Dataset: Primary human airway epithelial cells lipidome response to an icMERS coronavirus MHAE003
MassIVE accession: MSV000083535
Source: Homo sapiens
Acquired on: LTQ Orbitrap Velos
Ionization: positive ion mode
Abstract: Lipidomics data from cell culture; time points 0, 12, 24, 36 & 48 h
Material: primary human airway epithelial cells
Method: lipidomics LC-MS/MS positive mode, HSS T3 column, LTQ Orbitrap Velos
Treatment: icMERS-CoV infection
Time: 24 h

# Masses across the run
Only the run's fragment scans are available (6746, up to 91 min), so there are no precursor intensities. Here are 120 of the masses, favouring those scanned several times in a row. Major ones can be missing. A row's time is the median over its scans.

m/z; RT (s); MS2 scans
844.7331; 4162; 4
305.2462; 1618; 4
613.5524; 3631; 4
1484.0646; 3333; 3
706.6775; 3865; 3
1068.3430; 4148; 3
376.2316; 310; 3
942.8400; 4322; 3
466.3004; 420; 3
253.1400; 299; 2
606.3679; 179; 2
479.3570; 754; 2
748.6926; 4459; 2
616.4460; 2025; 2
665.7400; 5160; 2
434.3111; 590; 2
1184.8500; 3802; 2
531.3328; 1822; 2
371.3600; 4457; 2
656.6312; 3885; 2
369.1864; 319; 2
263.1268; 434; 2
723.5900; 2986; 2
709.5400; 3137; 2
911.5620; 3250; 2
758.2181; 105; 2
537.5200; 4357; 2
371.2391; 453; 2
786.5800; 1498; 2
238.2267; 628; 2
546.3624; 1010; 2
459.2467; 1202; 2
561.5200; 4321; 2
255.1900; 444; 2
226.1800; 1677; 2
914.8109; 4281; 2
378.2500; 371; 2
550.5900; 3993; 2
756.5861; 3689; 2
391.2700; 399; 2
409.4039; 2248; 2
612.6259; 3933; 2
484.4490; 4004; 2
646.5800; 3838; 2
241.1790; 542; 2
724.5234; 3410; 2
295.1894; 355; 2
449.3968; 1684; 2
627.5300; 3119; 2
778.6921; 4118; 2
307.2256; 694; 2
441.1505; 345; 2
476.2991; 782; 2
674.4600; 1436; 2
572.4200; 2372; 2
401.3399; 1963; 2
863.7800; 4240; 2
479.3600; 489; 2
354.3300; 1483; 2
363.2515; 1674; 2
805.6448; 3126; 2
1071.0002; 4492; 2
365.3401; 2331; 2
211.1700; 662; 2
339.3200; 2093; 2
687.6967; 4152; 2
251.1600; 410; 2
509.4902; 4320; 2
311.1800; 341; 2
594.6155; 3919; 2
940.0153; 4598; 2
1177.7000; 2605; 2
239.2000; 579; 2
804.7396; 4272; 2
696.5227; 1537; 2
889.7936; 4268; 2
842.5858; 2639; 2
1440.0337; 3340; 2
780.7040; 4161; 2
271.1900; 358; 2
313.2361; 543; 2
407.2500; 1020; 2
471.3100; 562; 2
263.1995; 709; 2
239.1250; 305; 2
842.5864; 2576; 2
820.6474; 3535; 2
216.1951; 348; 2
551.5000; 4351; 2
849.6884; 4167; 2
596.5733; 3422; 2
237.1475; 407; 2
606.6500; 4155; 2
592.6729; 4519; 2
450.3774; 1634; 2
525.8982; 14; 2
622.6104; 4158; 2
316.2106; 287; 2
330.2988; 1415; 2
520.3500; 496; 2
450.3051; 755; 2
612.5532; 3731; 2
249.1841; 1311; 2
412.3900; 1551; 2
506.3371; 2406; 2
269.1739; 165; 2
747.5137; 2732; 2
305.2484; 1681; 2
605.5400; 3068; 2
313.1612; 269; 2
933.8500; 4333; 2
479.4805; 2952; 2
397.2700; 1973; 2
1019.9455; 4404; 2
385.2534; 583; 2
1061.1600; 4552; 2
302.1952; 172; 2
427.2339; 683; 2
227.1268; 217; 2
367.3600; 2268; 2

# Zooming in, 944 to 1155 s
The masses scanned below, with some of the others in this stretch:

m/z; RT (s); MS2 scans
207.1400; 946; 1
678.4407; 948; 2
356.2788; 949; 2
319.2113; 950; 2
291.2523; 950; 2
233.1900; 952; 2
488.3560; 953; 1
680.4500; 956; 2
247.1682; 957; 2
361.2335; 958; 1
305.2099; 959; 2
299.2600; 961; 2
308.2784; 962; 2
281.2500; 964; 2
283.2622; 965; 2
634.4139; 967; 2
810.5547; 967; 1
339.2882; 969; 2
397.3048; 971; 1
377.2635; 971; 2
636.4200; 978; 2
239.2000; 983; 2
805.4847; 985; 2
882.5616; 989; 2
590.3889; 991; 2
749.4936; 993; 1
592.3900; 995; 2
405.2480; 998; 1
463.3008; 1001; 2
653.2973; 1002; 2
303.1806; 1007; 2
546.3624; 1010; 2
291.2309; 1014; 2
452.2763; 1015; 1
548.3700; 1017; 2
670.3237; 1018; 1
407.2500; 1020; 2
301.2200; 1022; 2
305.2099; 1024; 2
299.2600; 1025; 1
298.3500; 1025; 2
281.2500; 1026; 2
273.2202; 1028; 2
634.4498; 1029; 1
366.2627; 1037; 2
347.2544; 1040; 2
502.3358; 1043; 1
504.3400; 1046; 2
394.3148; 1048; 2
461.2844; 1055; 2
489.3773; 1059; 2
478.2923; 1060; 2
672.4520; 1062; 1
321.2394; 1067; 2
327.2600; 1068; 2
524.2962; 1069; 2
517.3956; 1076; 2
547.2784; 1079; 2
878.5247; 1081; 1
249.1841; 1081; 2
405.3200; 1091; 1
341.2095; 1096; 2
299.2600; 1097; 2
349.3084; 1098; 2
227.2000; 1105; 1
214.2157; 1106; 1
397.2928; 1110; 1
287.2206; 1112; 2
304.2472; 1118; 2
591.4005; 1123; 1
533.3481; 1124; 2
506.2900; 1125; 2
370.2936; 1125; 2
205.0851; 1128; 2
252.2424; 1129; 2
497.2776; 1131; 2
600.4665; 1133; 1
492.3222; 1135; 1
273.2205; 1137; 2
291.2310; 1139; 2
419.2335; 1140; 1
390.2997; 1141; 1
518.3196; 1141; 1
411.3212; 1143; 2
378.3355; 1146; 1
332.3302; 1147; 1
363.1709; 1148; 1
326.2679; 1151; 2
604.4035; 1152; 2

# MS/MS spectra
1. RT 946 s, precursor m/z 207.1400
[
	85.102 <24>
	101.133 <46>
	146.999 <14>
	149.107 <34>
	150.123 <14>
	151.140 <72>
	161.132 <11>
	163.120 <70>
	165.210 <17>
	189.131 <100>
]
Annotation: Mass differences fit H2O to 189.131. By mass alone: 101.133 C7H17+. Formula: undetermined. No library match.

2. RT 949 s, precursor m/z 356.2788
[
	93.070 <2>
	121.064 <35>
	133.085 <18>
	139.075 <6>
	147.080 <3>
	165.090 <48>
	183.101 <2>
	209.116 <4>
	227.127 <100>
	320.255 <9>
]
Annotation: [M+NH4]+ of C20H34O4; best candidate, uncertain: CC(C)(C)CC(C)(C)c1ccc(OCCOCCOCCO)cc1. (p = 0.65).
Assigned peaks: 227.127: C12H19O4+ (loss of C8H19N); 165.090: C10H13O2+; 139.075: C8H11O2+; 121.064: C8H9O+
Chance of each structure for C20H34O4 [M+NH4]+: CC(C)(C)CC(C)(C)c1ccc(OCCOCCOCCO)cc1, p=65%; CCCCCC(C)(C)c1ccc(OCCOCCOCCO)cc1, p=6%; not listed, p=29%

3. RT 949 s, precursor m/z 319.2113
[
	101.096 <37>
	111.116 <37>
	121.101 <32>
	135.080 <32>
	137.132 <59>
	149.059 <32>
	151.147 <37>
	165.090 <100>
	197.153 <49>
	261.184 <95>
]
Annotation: By mass alone: 151.147 C11H19+, 137.132 C10H17+, 111.116 C8H15+. Formula candidates: C17H27N4O2+ 0.26. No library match.

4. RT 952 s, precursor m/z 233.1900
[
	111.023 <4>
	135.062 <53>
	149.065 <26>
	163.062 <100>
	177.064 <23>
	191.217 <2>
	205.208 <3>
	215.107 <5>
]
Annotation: The ion is C16H25O+. This scan alone may not settle the call. Much of the strong signal is not assigned to this ion.

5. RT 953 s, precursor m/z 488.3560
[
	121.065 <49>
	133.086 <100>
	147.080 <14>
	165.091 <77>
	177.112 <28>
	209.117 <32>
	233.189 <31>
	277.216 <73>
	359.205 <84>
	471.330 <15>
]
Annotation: [M+NH4]+ of C26H46O7, probably CC(C)(C)CC(C)(C)c1ccc(OCCOCCOCCOCCOCCOCCO)cc1. (p = 0.73).
Assigned peaks: 471.330: C26H47O7+ (loss of NH3); 359.205: C18H31O7+ (*c1ccc(OCCOCCOCCOCCOCCOCCO)cc1); 233.189: C16H25O+ (*CCOc1ccc(C(C)(C)CC(C)(C)C)cc1); 209.117: C12H17O3+; 165.091: C10H13O2+; 147.080: C10H11O+; 121.065: C8H9O+
Chance of each structure for C26H46O7 [M+NH4]+: CC(C)(C)CC(C)(C)c1ccc(OCCOCCOCCOCCOCCOCCO)cc1, p=73%; not listed, p=27%

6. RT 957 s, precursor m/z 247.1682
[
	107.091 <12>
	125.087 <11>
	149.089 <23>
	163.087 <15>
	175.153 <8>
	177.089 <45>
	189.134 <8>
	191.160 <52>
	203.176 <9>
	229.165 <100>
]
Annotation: The ion is C16H23O2+. This scan alone may not settle the call. Much of the strong signal is not assigned to this ion.

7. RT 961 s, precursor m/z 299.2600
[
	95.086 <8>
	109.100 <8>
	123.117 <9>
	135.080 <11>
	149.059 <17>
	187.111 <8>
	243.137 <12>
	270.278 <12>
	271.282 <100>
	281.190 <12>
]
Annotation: By mass alone: 123.117 C9H15+, 95.086 C7H11+. Formula: undetermined. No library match.

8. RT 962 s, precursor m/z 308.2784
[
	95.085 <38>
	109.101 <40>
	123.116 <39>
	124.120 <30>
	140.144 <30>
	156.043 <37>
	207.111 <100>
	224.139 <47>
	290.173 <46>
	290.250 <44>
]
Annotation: By mass alone: 95.085 C7H11+. Formula: undetermined. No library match.

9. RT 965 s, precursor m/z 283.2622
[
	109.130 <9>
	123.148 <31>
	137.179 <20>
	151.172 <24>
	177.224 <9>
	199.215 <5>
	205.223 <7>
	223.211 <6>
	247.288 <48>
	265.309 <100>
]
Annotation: Ion formula probably C18H35O2+. Much of the strong signal is not assigned to this ion.

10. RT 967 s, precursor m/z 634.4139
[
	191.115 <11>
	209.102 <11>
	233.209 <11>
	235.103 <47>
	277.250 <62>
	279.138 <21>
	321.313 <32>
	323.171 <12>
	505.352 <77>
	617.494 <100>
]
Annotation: The ion is C32H60NO11+. This scan alone may not settle the call. (p = 0.90).
Assigned peaks: 505.352: C30H49O6+; 323.171: C14H27O8+; 321.313: C22H41O+; 279.138: C19H19O2+; 277.250: C19H33O+; 209.102: C8H17O6+

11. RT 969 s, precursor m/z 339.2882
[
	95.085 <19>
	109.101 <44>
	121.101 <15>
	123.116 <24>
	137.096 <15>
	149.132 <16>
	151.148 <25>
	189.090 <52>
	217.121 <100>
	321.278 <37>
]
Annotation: The ion is C21H39O3+. (p = 0.99).
Assigned peaks: 321.278: C21H37O2+ (loss of H2O); 151.148: C11H19+ (loss of C10H20O3); 149.132: C11H17+ (loss of C10H22O3); 137.096: C9H13O+; 123.116: C9H15+; 121.101: C9H13+; 109.101: C8H13+; 95.085: C7H11+

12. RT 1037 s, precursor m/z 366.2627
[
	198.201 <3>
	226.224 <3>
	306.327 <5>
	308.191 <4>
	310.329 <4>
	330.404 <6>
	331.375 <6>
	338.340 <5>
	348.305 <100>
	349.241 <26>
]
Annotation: Ion formula probably C21H36NO4+. This scan alone may not settle the call. Much of the strong signal is not assigned to this ion.

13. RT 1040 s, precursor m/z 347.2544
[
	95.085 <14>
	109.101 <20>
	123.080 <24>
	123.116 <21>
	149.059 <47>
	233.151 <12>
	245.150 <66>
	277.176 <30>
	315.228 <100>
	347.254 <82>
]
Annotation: Mass differences fit CH4O to 315.228. By mass alone: 123.116 C9H15+, 109.101 C8H13+, 95.085 C7H11+. Formula candidates: C20H36NaO3+ 0.16. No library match.

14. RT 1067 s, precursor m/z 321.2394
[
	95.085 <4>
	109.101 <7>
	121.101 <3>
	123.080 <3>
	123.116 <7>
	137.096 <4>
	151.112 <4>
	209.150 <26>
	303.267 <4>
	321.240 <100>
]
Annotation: Ion formula probably C20H33O3+. (p = 0.68).
Assigned peaks: 321.240: C20H33O3+ precursor; 151.112: C10H15O+ (loss of C10H18O2); 137.096: C9H13O+ (loss of C11H20O2); 123.116: C9H15+ (loss of C11H18O3); 123.080: C8H11O+ (loss of C12H22O2); 121.101: C9H13+; 109.101: C8H13+; 95.085: C7H11+

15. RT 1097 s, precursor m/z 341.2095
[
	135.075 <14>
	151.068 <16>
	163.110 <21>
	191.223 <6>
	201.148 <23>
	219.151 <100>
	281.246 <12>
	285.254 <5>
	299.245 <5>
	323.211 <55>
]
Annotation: The ion is C22H29O3+. This scan alone may not settle the call. Much of the strong signal is not assigned to this ion.

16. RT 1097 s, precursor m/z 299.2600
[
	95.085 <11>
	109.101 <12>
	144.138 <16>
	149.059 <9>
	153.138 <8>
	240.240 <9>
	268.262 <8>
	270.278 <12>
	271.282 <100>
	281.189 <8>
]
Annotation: By mass alone: 95.085 C7H11+. Formula: undetermined. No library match.

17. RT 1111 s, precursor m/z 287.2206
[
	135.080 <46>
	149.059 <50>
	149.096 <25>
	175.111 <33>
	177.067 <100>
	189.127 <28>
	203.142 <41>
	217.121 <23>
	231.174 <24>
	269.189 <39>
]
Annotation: Ion formula probably C16H31O4+. This spectrum alone may not be enough to confirm it.

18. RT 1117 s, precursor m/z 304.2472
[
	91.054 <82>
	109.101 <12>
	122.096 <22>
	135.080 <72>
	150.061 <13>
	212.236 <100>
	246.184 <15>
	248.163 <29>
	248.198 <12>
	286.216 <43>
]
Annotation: Formula candidates: C16H34NO4+ 0.52. If C16H34NO4+: peaks explained: 212.236 C14H30N+, 135.080 C9H11O+, 122.096 C8H12N+, 109.101 C8H13+, 91.054 C7H7+. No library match.

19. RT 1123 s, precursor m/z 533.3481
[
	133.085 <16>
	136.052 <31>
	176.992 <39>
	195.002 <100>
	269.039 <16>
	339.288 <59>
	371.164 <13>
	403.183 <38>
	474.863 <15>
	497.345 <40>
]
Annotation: Ion formula probably C30H50N2O4P+. This ion alone may not settle the call.

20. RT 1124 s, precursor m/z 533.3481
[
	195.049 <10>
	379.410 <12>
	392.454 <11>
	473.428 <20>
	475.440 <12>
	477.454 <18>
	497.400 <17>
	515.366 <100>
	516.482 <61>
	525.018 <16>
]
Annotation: Ion formula probably C30H50N2O4P+. This ion alone may not settle the call. Much of the strong signal is not assigned to this ion.

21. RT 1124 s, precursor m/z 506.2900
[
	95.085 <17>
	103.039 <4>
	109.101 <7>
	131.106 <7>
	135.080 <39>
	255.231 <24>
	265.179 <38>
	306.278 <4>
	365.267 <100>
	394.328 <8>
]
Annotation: Formula candidates: C28H44NO5S+ 0.69; C31H40NO5+ 0.08. If C28H44NO5S+: peaks explained: 365.267 C22H37O4+, 306.278 C20H36NO+, 265.179 C16H25O3+, 255.231 C16H31O2+, 135.080 C9H11O+, 131.106 C7H15O2+, 109.101 C8H13+, 103.039 C4H7O3+, 95.085 C7H11+. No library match.

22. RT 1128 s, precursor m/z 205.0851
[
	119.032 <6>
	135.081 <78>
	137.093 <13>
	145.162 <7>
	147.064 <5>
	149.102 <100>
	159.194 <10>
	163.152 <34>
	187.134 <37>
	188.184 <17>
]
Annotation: The ion is C12H13O3+. This scan alone may not settle the call. Much of the strong signal is not assigned to this ion.

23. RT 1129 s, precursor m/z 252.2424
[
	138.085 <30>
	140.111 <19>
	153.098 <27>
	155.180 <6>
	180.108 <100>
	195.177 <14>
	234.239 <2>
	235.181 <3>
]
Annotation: The ion is C15H30N3+. This scan alone may not settle the call. Much of the strong signal is not assigned to this ion.

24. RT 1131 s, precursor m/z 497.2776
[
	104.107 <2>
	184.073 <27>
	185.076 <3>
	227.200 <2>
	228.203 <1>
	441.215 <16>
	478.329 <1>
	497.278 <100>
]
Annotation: Mass differences fit C4H8 to 441.215. By mass alone: 104.107 C5H14NO+. Formula: undetermined. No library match.

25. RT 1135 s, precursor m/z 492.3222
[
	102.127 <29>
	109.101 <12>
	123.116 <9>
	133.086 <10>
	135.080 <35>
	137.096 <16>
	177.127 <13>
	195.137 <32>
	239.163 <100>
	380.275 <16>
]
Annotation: Ion formula probably C28H47NO4P+. This scan alone may not settle the call.

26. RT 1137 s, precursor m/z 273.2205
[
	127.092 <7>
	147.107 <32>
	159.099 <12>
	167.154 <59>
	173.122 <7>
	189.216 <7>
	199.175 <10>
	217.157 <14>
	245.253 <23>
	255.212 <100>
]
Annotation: The ion is C19H29O+. This scan alone may not settle the call. Much of the strong signal is not assigned to this ion.

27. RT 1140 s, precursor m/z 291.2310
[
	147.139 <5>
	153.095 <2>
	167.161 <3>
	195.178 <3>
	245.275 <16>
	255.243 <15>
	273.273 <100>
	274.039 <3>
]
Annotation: The ion is C19H31O2+. This scan alone may not settle the call. Much of the strong signal is not assigned to this ion.

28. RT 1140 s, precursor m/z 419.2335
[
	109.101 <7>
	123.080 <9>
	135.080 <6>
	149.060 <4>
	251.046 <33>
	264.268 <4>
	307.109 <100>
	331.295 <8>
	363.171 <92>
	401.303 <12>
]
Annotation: Ion formula probably C24H36O4P+. May be an in-source fragment. (p = 0.79).
Assigned peaks: 363.171: C20H28O4P+ (loss of C4H8); 307.109: C16H20O4P+ (loss of C8H16); 251.046: C12H12O4P+ (loss of C12H24); 135.080: C9H11O+; 123.080: C8H11O+; 109.101: C8H13+

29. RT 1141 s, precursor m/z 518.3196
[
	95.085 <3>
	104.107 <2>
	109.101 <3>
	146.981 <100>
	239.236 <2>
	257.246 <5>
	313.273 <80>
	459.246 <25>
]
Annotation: Tentatively the lipid LPC 16:0 (C24H50NO7P, [M+Na]+). (p = 0.64).
Assigned peaks: 459.246: C21H41NaO7P+ (loss of C3H9N); 313.273: C19H37O3+; 257.246: C16H33O2+; 146.981: C2H5NaO4P+

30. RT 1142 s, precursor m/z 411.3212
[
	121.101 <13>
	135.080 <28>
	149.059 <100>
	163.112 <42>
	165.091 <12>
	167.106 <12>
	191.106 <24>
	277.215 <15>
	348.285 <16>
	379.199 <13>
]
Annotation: By mass alone: 163.112 C11H15O+, 121.101 C9H13+. Formula candidates: C26H44NaO2+ 0.18. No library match.

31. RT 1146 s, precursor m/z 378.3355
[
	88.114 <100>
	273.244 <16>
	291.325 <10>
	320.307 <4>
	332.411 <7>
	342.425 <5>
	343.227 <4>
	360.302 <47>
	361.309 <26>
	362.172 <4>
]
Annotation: Ion formula probably C24H44NO2+. Much of the strong signal is not assigned to this ion.

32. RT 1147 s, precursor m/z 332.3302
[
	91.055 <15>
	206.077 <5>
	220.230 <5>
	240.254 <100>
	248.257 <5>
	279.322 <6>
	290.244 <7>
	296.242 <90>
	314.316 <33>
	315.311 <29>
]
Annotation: Ion formula probably C23H42N+. This scan alone may not settle the call.

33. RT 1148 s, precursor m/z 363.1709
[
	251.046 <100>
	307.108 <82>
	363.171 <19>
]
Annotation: Likely formula C20H27O4P ([M+H]+, ion C20H28O4P+). (p = 0.72).
Assigned peaks: 363.171: C20H28O4P+ precursor; 307.108: C16H20O4P+ (loss of C4H8); 251.046: C12H12O4P+ (loss of C8H16)
Chance of each structure for C20H27O4P [M+H]+: bis(4-tert-butylphenyl) hydrogen phosphate, CC(C)(C)c1ccc(OP(=O)(O)Oc2ccc(C(C)(C)C)cc2)cc1, p=28%; bis(2-tert-butylphenyl) hydrogen phosphate, CC(C)(C)c1ccccc1OP(=O)(O)Oc1ccccc1C(C)(C)C, p=8%; not listed, p=64%

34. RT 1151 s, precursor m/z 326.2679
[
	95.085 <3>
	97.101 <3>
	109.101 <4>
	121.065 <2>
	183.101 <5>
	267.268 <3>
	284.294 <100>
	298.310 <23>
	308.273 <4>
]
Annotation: Ion formula probably C19H36NO3+. This scan alone may not settle the call.

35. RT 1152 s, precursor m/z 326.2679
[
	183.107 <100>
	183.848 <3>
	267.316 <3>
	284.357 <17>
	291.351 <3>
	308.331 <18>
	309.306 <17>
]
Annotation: Ion formula probably C19H36NO3+. This scan alone may not settle the call. Much of the strong signal is not assigned to this ion.

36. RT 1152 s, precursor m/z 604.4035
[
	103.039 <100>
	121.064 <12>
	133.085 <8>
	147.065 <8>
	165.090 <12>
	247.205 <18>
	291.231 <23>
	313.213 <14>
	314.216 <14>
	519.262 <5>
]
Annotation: [M+NH4]+ of C31H54O10; best candidate, uncertain: CCCCCCCCCc1ccc(OCCOCCOCCOCCOCCOCCOCCOCC(=O)O)cc1. (p = 0.63).
Assigned peaks: 291.231: C19H31O2+; 247.205: C17H27O+; 165.090: C10H13O2+; 147.065: C6H11O4+; 133.085: C6H13O3+; 121.064: C8H9O+; 103.039: C4H7O3+
Chance of each structure for C31H54O10 [M+NH4]+: CCCCCCCCCc1ccc(OCCOCCOCCOCCOCCOCCOCCOCC(=O)O)cc1, p=63%; CCC(C)CCC(CC)c1ccc(OCCOCCOCCOCCOCCOCCOCCOCC(=O)O)cc1, p=6%; not listed, p=31%

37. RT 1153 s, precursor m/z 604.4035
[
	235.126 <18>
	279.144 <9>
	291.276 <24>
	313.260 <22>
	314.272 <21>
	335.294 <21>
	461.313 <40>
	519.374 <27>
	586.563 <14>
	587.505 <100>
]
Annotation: Ion formula probably C31H58NO10+. This scan alone may not settle the call. Much of the strong signal is not assigned to this ion.

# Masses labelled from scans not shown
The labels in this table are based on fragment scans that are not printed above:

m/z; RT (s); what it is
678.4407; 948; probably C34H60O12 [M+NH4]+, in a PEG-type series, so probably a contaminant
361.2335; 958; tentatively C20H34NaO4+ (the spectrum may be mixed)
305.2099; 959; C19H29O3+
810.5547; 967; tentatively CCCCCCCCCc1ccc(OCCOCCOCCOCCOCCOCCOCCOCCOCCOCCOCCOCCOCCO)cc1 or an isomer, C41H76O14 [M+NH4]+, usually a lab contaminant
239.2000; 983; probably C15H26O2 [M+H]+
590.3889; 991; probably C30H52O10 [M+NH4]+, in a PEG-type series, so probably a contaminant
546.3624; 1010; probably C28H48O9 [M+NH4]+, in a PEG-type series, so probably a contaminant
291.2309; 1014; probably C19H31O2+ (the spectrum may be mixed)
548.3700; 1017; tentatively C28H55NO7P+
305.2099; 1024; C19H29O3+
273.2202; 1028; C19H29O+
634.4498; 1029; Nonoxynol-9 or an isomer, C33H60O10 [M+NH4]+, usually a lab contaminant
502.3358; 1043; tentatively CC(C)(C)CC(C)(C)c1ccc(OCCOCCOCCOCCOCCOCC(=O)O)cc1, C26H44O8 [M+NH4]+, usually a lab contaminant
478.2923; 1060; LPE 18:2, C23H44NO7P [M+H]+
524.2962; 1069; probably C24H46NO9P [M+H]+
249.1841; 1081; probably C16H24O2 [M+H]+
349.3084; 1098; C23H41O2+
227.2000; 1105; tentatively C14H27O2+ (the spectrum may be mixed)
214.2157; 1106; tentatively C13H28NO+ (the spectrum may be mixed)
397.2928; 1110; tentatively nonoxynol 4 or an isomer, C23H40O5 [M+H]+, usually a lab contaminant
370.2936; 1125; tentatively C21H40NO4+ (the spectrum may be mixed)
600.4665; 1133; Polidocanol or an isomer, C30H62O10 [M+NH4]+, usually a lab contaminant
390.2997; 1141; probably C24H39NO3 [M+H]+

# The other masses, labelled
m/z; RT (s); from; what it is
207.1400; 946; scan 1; no label
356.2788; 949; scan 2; tentatively CC(C)(C)CC(C)(C)c1ccc(OCCOCCOCCO)cc1, C20H34O4 [M+NH4]+, usually a lab contaminant
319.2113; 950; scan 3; no label
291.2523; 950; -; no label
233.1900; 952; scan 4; probably C16H25O+ (the spectrum may be mixed)
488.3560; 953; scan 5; likely CC(C)(C)CC(C)(C)c1ccc(OCCOCCOCCOCCOCCOCCO)cc1, C26H46O7 [M+NH4]+, usually a lab contaminant
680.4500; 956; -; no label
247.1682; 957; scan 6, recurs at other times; probably C16H23O2+ (the spectrum may be mixed) (perhaps background, or a peak's tail)
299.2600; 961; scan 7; no label
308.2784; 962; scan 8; no label
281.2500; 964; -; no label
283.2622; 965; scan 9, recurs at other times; tentatively C18H35O2+ (the spectrum may be mixed) (perhaps background, or a peak's tail)
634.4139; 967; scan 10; probably C32H60NO11+, in a PEG-type series, so probably a contaminant
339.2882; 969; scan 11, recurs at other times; C21H39O3+ (perhaps background, or a peak's tail)
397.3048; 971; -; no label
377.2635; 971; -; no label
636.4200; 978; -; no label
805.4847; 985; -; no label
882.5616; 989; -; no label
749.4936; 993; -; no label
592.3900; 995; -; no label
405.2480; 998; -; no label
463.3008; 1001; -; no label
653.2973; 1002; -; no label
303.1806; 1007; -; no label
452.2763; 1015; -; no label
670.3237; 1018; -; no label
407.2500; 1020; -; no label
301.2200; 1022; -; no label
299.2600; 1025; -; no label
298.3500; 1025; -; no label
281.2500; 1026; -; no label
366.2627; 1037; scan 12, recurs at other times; tentatively C21H36NO4+ (the spectrum may be mixed) (perhaps background, or a peak's tail)
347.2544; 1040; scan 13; no label
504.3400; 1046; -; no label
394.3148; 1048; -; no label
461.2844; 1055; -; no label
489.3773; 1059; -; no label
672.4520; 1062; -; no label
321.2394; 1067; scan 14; tentatively C20H33O3+
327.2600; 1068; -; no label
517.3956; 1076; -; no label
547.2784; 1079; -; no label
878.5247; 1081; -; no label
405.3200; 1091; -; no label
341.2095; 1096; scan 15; probably C22H29O3+ (the spectrum may be mixed)
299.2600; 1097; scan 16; no label
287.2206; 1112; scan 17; tentatively C16H31O4+
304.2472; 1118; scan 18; no label
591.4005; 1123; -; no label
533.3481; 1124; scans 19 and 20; tentatively C30H50N2O4P+
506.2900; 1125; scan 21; no label
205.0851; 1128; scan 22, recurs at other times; probably C12H13O3+ (the spectrum may be mixed) (perhaps background, or a peak's tail)
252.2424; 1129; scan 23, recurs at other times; probably C15H30N3+ (the spectrum may be mixed) (perhaps background, or a peak's tail)
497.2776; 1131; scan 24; no label
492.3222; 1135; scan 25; tentatively C28H47NO4P+
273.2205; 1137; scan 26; probably C19H29O+ (the spectrum may be mixed)
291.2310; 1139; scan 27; probably C19H31O2+ (the spectrum may be mixed)
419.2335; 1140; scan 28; tentatively C24H36O4P+
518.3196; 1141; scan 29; tentatively LPC 16:0, C24H50NO7P [M+Na]+
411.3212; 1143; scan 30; no label
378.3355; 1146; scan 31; tentatively C24H44NO2+ (the spectrum may be mixed)
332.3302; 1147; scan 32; tentatively C23H42N+
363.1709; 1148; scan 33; probably C20H27O4P [M+H]+
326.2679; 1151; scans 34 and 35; tentatively C19H36NO3+
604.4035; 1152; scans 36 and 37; tentatively CCCCCCCCCc1ccc(OCCOCCOCCOCCOCCOCCOCCOCC(=O)O)cc1, C31H54O10 [M+NH4]+, usually a lab contaminant